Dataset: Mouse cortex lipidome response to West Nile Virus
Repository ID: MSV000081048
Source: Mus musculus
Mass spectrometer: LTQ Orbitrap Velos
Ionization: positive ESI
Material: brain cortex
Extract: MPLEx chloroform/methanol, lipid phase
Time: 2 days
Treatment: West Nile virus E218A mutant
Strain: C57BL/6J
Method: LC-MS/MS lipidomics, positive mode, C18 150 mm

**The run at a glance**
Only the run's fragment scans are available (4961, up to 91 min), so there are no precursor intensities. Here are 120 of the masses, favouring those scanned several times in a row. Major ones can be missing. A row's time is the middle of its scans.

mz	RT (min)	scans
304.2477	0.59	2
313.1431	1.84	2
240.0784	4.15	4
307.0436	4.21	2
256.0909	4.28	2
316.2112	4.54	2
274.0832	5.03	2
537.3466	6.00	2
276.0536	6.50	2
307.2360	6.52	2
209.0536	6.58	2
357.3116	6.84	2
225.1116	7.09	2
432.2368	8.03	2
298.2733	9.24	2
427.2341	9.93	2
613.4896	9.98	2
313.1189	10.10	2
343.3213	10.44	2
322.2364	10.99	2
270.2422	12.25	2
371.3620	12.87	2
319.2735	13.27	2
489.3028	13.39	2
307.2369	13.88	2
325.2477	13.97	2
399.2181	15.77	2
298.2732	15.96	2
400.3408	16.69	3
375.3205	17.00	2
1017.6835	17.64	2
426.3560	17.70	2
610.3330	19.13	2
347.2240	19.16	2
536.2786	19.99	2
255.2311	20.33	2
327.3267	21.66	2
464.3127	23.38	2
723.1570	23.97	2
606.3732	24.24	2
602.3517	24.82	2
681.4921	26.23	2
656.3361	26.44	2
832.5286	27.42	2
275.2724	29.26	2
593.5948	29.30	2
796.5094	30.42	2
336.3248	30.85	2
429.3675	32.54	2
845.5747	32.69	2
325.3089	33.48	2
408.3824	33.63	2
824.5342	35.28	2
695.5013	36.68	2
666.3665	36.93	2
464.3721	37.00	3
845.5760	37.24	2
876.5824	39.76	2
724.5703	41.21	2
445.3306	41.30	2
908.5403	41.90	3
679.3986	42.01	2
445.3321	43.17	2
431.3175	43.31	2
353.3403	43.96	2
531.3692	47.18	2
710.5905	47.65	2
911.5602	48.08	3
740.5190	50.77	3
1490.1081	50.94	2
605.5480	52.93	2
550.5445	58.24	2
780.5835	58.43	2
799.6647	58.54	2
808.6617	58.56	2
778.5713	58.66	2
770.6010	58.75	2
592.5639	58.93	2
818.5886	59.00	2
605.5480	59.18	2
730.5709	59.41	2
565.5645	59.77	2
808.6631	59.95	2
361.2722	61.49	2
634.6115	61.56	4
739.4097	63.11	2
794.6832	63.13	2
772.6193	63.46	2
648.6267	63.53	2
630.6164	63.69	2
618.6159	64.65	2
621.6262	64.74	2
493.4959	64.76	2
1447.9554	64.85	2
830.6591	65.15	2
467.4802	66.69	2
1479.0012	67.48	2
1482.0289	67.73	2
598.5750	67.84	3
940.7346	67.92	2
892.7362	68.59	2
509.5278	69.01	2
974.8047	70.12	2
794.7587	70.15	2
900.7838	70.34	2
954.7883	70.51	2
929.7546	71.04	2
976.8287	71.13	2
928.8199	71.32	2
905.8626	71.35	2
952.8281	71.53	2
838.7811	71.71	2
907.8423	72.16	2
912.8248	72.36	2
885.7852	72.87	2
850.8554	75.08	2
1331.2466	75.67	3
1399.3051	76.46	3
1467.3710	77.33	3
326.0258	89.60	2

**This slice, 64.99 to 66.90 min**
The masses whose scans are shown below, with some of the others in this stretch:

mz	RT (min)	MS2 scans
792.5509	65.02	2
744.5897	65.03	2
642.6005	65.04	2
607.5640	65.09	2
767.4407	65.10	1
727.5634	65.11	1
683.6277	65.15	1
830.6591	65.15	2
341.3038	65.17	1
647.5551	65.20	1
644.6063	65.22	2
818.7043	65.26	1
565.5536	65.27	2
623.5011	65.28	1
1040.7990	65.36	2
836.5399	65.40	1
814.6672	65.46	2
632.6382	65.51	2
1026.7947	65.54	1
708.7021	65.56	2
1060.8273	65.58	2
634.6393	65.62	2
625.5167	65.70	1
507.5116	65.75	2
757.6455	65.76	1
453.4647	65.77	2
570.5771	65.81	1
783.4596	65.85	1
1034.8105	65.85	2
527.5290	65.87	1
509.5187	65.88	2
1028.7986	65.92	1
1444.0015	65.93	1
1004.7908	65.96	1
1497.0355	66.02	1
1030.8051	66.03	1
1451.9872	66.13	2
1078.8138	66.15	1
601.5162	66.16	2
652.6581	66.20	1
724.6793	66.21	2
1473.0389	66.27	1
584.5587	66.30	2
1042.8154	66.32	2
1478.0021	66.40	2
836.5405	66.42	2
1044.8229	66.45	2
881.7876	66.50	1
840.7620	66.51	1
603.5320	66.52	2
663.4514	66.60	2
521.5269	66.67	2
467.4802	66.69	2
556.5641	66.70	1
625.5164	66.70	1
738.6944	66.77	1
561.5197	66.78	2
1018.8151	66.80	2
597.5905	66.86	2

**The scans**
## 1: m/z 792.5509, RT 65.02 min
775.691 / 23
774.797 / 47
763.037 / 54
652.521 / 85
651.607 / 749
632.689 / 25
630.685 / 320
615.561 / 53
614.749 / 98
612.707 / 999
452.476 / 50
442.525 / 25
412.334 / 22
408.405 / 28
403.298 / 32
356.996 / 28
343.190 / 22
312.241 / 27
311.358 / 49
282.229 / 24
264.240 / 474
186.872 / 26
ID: Ion formula probably C45H79NO8P+. Much of the strong signal is not assigned to this ion.

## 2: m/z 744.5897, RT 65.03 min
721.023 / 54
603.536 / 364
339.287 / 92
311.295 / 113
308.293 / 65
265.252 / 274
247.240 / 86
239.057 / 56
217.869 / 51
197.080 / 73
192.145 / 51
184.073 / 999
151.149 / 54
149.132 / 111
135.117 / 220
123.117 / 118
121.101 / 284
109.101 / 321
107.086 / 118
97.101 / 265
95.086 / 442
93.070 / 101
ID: ether phosphatidylcholine; PC O-34:2; C42H82NO7P; [M+H]+. Sum composition; the individual chains are not resolved.
Assigned peaks:
603.536 C39H71O4+
311.295 C20H39O2+
265.252 C18H33O+
197.080 C10H13O4+
184.073 C5H15NO4P+
151.149 C11H19+
149.132 C11H17+
135.117 C10H15+
123.117 C9H15+
121.101 C9H13+
109.101 C8H13+
107.086 C8H11+
97.101 C7H13+
95.086 C7H11+
93.070 C7H9+

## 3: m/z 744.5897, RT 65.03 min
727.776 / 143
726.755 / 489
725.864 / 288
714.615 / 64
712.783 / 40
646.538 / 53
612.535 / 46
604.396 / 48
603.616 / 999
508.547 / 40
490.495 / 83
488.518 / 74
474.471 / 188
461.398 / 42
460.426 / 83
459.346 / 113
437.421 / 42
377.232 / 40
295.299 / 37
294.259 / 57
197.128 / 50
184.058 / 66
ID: Ion formula probably C42H83NO7P+. This scan alone may not settle the call.

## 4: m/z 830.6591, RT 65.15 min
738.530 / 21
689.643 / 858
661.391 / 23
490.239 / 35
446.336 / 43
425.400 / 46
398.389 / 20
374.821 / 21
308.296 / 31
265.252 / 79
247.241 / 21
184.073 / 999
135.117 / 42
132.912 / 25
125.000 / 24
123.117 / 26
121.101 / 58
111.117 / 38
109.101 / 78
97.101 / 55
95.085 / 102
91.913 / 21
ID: The ion is C47H93NO8P+. Likely class: Glycerophospholipids.
Assigned peaks:
689.643 C45H85O4+
425.400 C27H53O3+
265.252 C18H33O+
184.073 C5H15NO4P+
135.117 C10H15+
121.101 C9H13+
109.101 C8H13+
97.101 C7H13+
95.085 C7H11+

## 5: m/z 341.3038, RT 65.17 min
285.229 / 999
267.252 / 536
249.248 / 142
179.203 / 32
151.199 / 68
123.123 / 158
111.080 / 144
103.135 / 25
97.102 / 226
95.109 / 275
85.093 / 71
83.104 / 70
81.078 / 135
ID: The ion is C21H41O3+. This scan alone may not settle the call. Much of the strong signal is not assigned to this ion.

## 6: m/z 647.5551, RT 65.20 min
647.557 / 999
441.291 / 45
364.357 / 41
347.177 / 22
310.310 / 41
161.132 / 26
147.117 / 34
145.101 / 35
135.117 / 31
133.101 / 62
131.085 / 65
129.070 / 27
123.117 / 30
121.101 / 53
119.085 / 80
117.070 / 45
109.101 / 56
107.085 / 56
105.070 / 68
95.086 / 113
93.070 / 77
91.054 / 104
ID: The ion is C39H76NaO5+.
Assigned peaks:
647.557 C39H76NaO5+ (precursor)
161.132 C12H17+
147.117 C11H15+
145.101 C11H13+
135.117 C10H15+
133.101 C10H13+
131.085 C10H11+
129.070 C10H9+
123.117 C9H15+
121.101 C9H13+
119.085 C9H11+
117.070 C9H9+
109.101 C8H13+
107.085 C8H11+
105.070 C8H9+
95.086 C7H11+
93.070 C7H9+
91.054 C7H7+

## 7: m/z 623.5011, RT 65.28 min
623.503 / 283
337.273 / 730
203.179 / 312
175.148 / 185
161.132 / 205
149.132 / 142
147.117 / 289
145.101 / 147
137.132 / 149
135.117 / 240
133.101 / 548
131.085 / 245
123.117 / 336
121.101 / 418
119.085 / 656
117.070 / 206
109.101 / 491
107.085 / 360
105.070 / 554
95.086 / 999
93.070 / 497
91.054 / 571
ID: C41H67O4+; most likely C41H68O5 as [M+H-H2O]+. No structure assigned. Likely class: Glycerolipids.
Assigned peaks:
623.503 C41H67O4+ (precursor)
337.273 C21H37O3+
203.179 C15H23+
175.148 C13H19+
161.132 C12H17+
149.132 C11H17+
147.117 C11H15+
145.101 C11H13+
137.132 C10H17+
135.117 C10H15+
133.101 C10H13+
131.085 C10H11+
123.117 C9H15+
121.101 C9H13+
119.085 C9H11+
117.070 C9H9+
109.101 C8H13+
107.085 C8H11+
105.070 C8H9+
95.086 C7H11+
93.070 C7H9+
91.054 C7H7+

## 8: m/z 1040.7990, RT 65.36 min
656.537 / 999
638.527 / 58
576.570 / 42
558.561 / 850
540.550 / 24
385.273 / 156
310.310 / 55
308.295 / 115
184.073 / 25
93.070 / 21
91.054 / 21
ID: Ion formula probably C63H111NO8P+.
Assigned peaks:
638.527 C38H73NO4P+
576.570 C38H74NO2+
385.273 C25H37O3+
310.310 C20H40NO+
308.295 C20H38NO+

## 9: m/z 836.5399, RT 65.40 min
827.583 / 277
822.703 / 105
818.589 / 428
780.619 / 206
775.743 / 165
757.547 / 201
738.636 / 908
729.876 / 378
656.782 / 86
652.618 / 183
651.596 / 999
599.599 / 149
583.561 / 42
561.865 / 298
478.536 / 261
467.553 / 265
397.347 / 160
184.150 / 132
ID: The ion is C46H79NO10P+. This scan alone may not settle the call.

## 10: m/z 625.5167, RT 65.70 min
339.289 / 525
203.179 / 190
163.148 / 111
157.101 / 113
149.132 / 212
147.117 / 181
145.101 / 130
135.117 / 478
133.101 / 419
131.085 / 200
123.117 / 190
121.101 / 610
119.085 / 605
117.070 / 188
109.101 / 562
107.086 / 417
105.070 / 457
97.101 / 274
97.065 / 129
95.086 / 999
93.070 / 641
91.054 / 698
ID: C41H69O4+; most likely C41H70O5 as [M+H-H2O]+. No structure assigned. Likely class: Glycerolipids. This scan alone may not settle the call.
Assigned peaks:
339.289 C21H39O3+
203.179 C15H23+
163.148 C12H19+
157.101 C12H13+
149.132 C11H17+
147.117 C11H15+
145.101 C11H13+
135.117 C10H15+
133.101 C10H13+
131.085 C10H11+
123.117 C9H15+
121.101 C9H13+
119.085 C9H11+
117.070 C9H9+
109.101 C8H13+
107.086 C8H11+
105.070 C8H9+
97.101 C7H13+
97.065 C6H9O+
95.086 C7H11+
93.070 C7H9+
91.054 C7H7+

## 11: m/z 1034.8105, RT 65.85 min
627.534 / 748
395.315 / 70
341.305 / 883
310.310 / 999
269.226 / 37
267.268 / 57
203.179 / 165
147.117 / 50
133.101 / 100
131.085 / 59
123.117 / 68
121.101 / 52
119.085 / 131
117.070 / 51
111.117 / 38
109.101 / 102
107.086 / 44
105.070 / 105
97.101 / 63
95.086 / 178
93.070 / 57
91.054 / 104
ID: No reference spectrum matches. Formula: undetermined. By mass alone: 147.117 C11H15+, 133.101 C10H13+, 131.085 C10H11+, 123.117 C9H15+, 121.101 C9H13+, 119.085 C9H11+, 117.070 C9H9+, 109.101 C8H13+, 105.070 C8H9+, 97.101 C7H13+, 95.086 C7H11+, 93.070 C7H9+, 91.054 C7H7+.

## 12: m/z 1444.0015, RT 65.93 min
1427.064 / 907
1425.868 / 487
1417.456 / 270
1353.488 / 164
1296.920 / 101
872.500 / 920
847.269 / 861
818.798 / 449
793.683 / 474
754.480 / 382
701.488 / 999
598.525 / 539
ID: Ion formula probably C79H146NO17P2+. What was isolated is the M+1 isotope of that ion.

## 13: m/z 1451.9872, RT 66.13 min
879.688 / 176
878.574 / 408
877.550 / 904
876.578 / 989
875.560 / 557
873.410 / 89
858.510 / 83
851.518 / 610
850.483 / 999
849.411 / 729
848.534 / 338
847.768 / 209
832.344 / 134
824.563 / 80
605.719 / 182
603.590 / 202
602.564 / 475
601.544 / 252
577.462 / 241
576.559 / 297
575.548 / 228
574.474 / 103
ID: Ion formula probably C81H145O17P2+. Another ion of the same compound would help confirm this. Much of the strong signal is not assigned to this ion.

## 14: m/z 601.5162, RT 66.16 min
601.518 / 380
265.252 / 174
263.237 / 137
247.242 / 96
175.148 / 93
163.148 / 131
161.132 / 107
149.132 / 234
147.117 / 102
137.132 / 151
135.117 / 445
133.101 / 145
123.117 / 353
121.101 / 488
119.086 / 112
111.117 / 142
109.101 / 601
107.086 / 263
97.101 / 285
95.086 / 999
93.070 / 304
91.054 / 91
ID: C39H69O4+; most likely C39H70O5 as [M+H-H2O]+. No structure assigned.
Assigned peaks:
601.518 C39H69O4+ (precursor)
265.252 C18H33O+
263.237 C18H31O+
247.242 C18H31+
175.148 C13H19+
163.148 C12H19+
161.132 C12H17+
149.132 C11H17+
147.117 C11H15+
137.132 C10H17+
135.117 C10H15+
133.101 C10H13+
123.117 C9H15+
121.101 C9H13+
119.086 C9H11+
111.117 C8H15+
109.101 C8H13+
107.086 C8H11+
97.101 C7H13+
95.086 C7H11+
93.070 C7H9+
91.054 C7H7+

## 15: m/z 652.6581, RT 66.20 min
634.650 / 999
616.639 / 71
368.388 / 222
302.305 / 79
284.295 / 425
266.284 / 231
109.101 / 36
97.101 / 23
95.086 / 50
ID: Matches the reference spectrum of Cer 42:0;O2: C42H85NO3, ion [M+H]+. Sum composition; the individual chains are not resolved.
Assigned peaks:
634.650 C42H84NO2+
616.639 C42H82NO+
368.388 C24H50NO+
302.305 C18H40NO2+
284.295 C18H38NO+
266.284 C18H36N+
109.101 C8H13+
97.101 C7H13+
95.086 C7H11+

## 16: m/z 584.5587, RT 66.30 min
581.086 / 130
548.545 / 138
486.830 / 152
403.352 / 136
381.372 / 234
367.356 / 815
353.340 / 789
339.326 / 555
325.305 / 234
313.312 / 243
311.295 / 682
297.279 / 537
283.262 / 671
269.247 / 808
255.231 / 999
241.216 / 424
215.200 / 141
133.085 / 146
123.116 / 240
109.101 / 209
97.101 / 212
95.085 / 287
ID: [M+NH4]+ of C36H70O4; a weak lead is dipentadecan-7-yl hexanedioate, CCCCCCCCC(CCCCCC)OC(=O)CCCCC(=O)OC(CCCCCC)CCCCCCCC or something close to it.
Assigned peaks:
381.372 C25H49O2+
367.356 C24H47O2+
353.340 C23H45O2+
339.326 C22H43O2+
311.295 C20H39O2+
297.279 C19H37O2+
283.262 C18H35O2+
269.247 C17H33O2+
255.231 C16H31O2+
241.216 C15H29O2+
215.200 C13H27O2+
123.116 C9H15+
109.101 C8H13+
97.101 C7H13+
95.085 C7H11+

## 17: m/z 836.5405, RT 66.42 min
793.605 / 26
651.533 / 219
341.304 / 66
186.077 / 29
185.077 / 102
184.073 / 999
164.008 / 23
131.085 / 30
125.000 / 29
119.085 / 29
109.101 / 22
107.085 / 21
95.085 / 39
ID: C46H79NO10P+; most likely C46H78NO10P as [M+H]+. No structure assigned. Likely class: Glycerophospholipids.
Assigned peaks:
341.304 C21H41O3+
184.073 C5H15NO4P+

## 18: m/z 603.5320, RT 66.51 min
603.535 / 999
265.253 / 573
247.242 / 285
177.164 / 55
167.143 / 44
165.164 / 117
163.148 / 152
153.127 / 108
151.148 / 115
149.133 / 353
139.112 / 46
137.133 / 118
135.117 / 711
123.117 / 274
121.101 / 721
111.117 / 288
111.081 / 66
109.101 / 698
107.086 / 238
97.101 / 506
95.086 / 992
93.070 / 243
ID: C39H71O4+; most likely C39H72O5 as [M+H-H2O]+. No structure assigned. Likely class: Glycerolipids.
Assigned peaks:
603.535 C39H71O4+ (precursor)
265.253 C18H33O+
247.242 C18H31+
177.164 C13H21+
167.143 C11H19O+
165.164 C12H21+
163.148 C12H19+
153.127 C10H17O+
151.148 C11H19+
149.133 C11H17+
139.112 C9H15O+
137.133 C10H17+
135.117 C10H15+
123.117 C9H15+
121.101 C9H13+
111.117 C8H15+
111.081 C7H11O+
109.101 C8H13+
107.086 C8H11+
97.101 C7H13+
95.086 C7H11+
93.070 C7H9+

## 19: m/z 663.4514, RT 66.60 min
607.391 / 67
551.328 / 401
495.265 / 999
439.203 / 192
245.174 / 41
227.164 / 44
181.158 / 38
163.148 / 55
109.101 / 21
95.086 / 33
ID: Tris(2,4-di-tert-butylphenyl)phosphate, C42H63O4P, [M+H]+, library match (level 2). SMILES CC(C)(C)c1ccc(OP(=O)(Oc2ccc(C(C)(C)C)cc2C(C)(C)C)Oc2ccc(C(C)(C)C)cc2C(C)(C)C)c(C(C)(C)C)c1 No standard was run, so an isomer is possible.
Assigned peaks:
607.391 C38H56O4P+
551.328 C34H48O4P+
495.265 C30H40O4P+
439.203 C26H32O4P+

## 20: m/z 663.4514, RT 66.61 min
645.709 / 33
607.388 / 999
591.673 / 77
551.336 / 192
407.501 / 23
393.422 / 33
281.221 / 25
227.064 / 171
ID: Likely Tris(2,4-di-tert-butylphenyl)phosphate, CC(C)(C)c1ccc(OP(=O)(Oc2ccc(C(C)(C)C)cc2C(C)(C)C)Oc2ccc(C(C)(C)C)cc2C(C)(C)C)c(C(C)(C)C)c1 or a close isomer (C42H63O4P, [M+H]+). Likely class: Organic phosphoric acids and derivatives.
Ranked candidates for C42H63O4P [M+H]+:
Tris(2,4-di-tert-butylphenyl)phosphate, CC(C)(C)c1ccc(OP(=O)(Oc2ccc(C(C)(C)C)cc2C(C)(C)C)Oc2ccc(C(C)(C)C)cc2C(C)(C)C)c(C(C)(C)C)c1 44%
CC(C)(C)c1cc(OP(=O)(Oc2ccc(C(C)(C)C)cc2C(C)(C)C)Oc2ccc(C(C)(C)C)cc2C(C)(C)C)cc(C(C)(C)C)c1 5%
tris[3,5-di(butan-2-yl)phenyl] phosphate, CCC(C)c1cc(OP(=O)(Oc2cc(C(C)CC)cc(C(C)CC)c2)Oc2cc(C(C)CC)cc(C(C)CC)c2)cc(C(C)CC)c1 3%
none of these 48%
Assigned peaks:
607.388 C38H56O4P+

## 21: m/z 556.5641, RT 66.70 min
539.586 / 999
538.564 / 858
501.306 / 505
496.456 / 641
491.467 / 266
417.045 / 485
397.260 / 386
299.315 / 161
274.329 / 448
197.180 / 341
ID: Ion formula probably C35H74NO3+. This scan alone may not settle the call.

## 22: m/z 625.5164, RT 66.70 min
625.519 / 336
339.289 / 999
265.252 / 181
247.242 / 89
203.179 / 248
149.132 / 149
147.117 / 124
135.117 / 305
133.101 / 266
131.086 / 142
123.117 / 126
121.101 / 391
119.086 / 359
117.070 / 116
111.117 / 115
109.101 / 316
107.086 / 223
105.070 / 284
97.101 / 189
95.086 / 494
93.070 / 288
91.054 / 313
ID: C41H69O4+; most likely C41H70O5 as [M+H-H2O]+. No structure assigned. Likely class: Glycerolipids.
Assigned peaks:
625.519 C41H69O4+ (precursor)
339.289 C21H39O3+
265.252 C18H33O+
247.242 C18H31+
203.179 C15H23+
149.132 C11H17+
147.117 C11H15+
135.117 C10H15+
133.101 C10H13+
131.086 C10H11+
123.117 C9H15+
121.101 C9H13+
119.086 C9H11+
117.070 C9H9+
111.117 C8H15+
109.101 C8H13+
107.086 C8H11+
105.070 C8H9+
97.101 C7H13+
95.086 C7H11+
93.070 C7H9+
91.054 C7H7+

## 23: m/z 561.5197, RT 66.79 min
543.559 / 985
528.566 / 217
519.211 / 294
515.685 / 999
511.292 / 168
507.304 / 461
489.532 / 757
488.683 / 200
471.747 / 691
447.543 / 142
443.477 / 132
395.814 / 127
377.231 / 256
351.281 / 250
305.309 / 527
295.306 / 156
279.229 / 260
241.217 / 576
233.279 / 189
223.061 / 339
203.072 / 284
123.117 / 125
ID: The ion is C35H70NaO3+. Another ion of the same compound would help confirm this.

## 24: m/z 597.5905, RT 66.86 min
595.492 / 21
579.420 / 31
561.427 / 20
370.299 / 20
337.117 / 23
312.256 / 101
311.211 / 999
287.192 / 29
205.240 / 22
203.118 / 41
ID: Ion formula probably C37H77N2O3+. This scan alone may not settle the call.

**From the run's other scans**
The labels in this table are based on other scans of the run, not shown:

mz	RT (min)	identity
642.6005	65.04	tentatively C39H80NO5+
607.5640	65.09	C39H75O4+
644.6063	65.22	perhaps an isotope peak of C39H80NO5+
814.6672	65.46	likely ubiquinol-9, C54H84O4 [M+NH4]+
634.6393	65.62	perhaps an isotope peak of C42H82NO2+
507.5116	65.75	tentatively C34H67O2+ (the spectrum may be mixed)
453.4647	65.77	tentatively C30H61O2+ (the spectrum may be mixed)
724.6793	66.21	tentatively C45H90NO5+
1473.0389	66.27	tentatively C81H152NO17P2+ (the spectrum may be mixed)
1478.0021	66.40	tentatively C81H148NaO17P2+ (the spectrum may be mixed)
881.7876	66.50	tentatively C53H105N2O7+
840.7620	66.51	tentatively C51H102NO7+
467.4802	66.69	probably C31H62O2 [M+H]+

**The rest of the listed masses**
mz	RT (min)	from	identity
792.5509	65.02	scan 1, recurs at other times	tentatively C45H79NO8P+ (the spectrum may be mixed) (perhaps background, or a peak's tail)
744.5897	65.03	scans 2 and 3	PC O-34:2, C42H82NO7P [M+H]+
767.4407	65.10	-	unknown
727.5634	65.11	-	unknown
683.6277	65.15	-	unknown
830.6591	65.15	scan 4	C47H93NO8P+
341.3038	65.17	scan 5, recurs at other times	probably C21H41O3+ (the spectrum may be mixed) (perhaps background, or a peak's tail)
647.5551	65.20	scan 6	C39H76NaO5+
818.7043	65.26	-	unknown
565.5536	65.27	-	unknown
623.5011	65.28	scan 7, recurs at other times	probably C41H68O5 [M+H-H2O]+ (perhaps background, or a peak's tail)
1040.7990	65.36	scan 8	tentatively C63H111NO8P+
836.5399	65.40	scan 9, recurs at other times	probably C46H79NO10P+ (perhaps background, or a peak's tail)
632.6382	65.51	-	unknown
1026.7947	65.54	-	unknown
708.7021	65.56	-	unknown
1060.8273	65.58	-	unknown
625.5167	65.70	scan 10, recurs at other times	probably C41H70O5 [M+H-H2O]+ (perhaps background, or a peak's tail)
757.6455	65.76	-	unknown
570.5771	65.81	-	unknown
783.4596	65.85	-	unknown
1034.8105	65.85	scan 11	unknown
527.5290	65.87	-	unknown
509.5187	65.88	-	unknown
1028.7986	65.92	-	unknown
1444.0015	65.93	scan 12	perhaps an isotope peak of C79H146NO17P2+
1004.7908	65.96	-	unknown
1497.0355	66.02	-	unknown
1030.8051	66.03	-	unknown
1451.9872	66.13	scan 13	tentatively C81H145O17P2+ (the spectrum may be mixed)
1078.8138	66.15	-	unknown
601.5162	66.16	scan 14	probably C39H70O5 [M+H-H2O]+
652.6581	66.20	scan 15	putatively Cer 42:0;O2, C42H85NO3 [M+H]+
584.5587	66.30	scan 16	tentatively dipentadecan-7-yl hexanedioate or an isomer, C36H70O4 [M+NH4]+
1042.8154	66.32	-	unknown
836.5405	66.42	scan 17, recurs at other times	probably C46H78NO10P [M+H]+ (perhaps background, or a peak's tail)
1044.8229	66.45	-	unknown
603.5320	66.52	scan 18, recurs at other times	probably C39H72O5 [M+H-H2O]+ (perhaps background, or a peak's tail)
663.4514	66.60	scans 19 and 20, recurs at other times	putatively Tris(2,4-di-tert-butylphenyl)phosphate, C42H63O4P [M+H]+, usually a lab contaminant (perhaps background, or a peak's tail)
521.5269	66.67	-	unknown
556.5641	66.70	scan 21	tentatively C35H74NO3+
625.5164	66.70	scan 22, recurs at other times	probably C41H70O5 [M+H-H2O]+ (perhaps background, or a peak's tail)
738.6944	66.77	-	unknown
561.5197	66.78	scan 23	probably C35H70NaO3+
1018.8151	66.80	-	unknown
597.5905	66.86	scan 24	tentatively C37H77N2O3+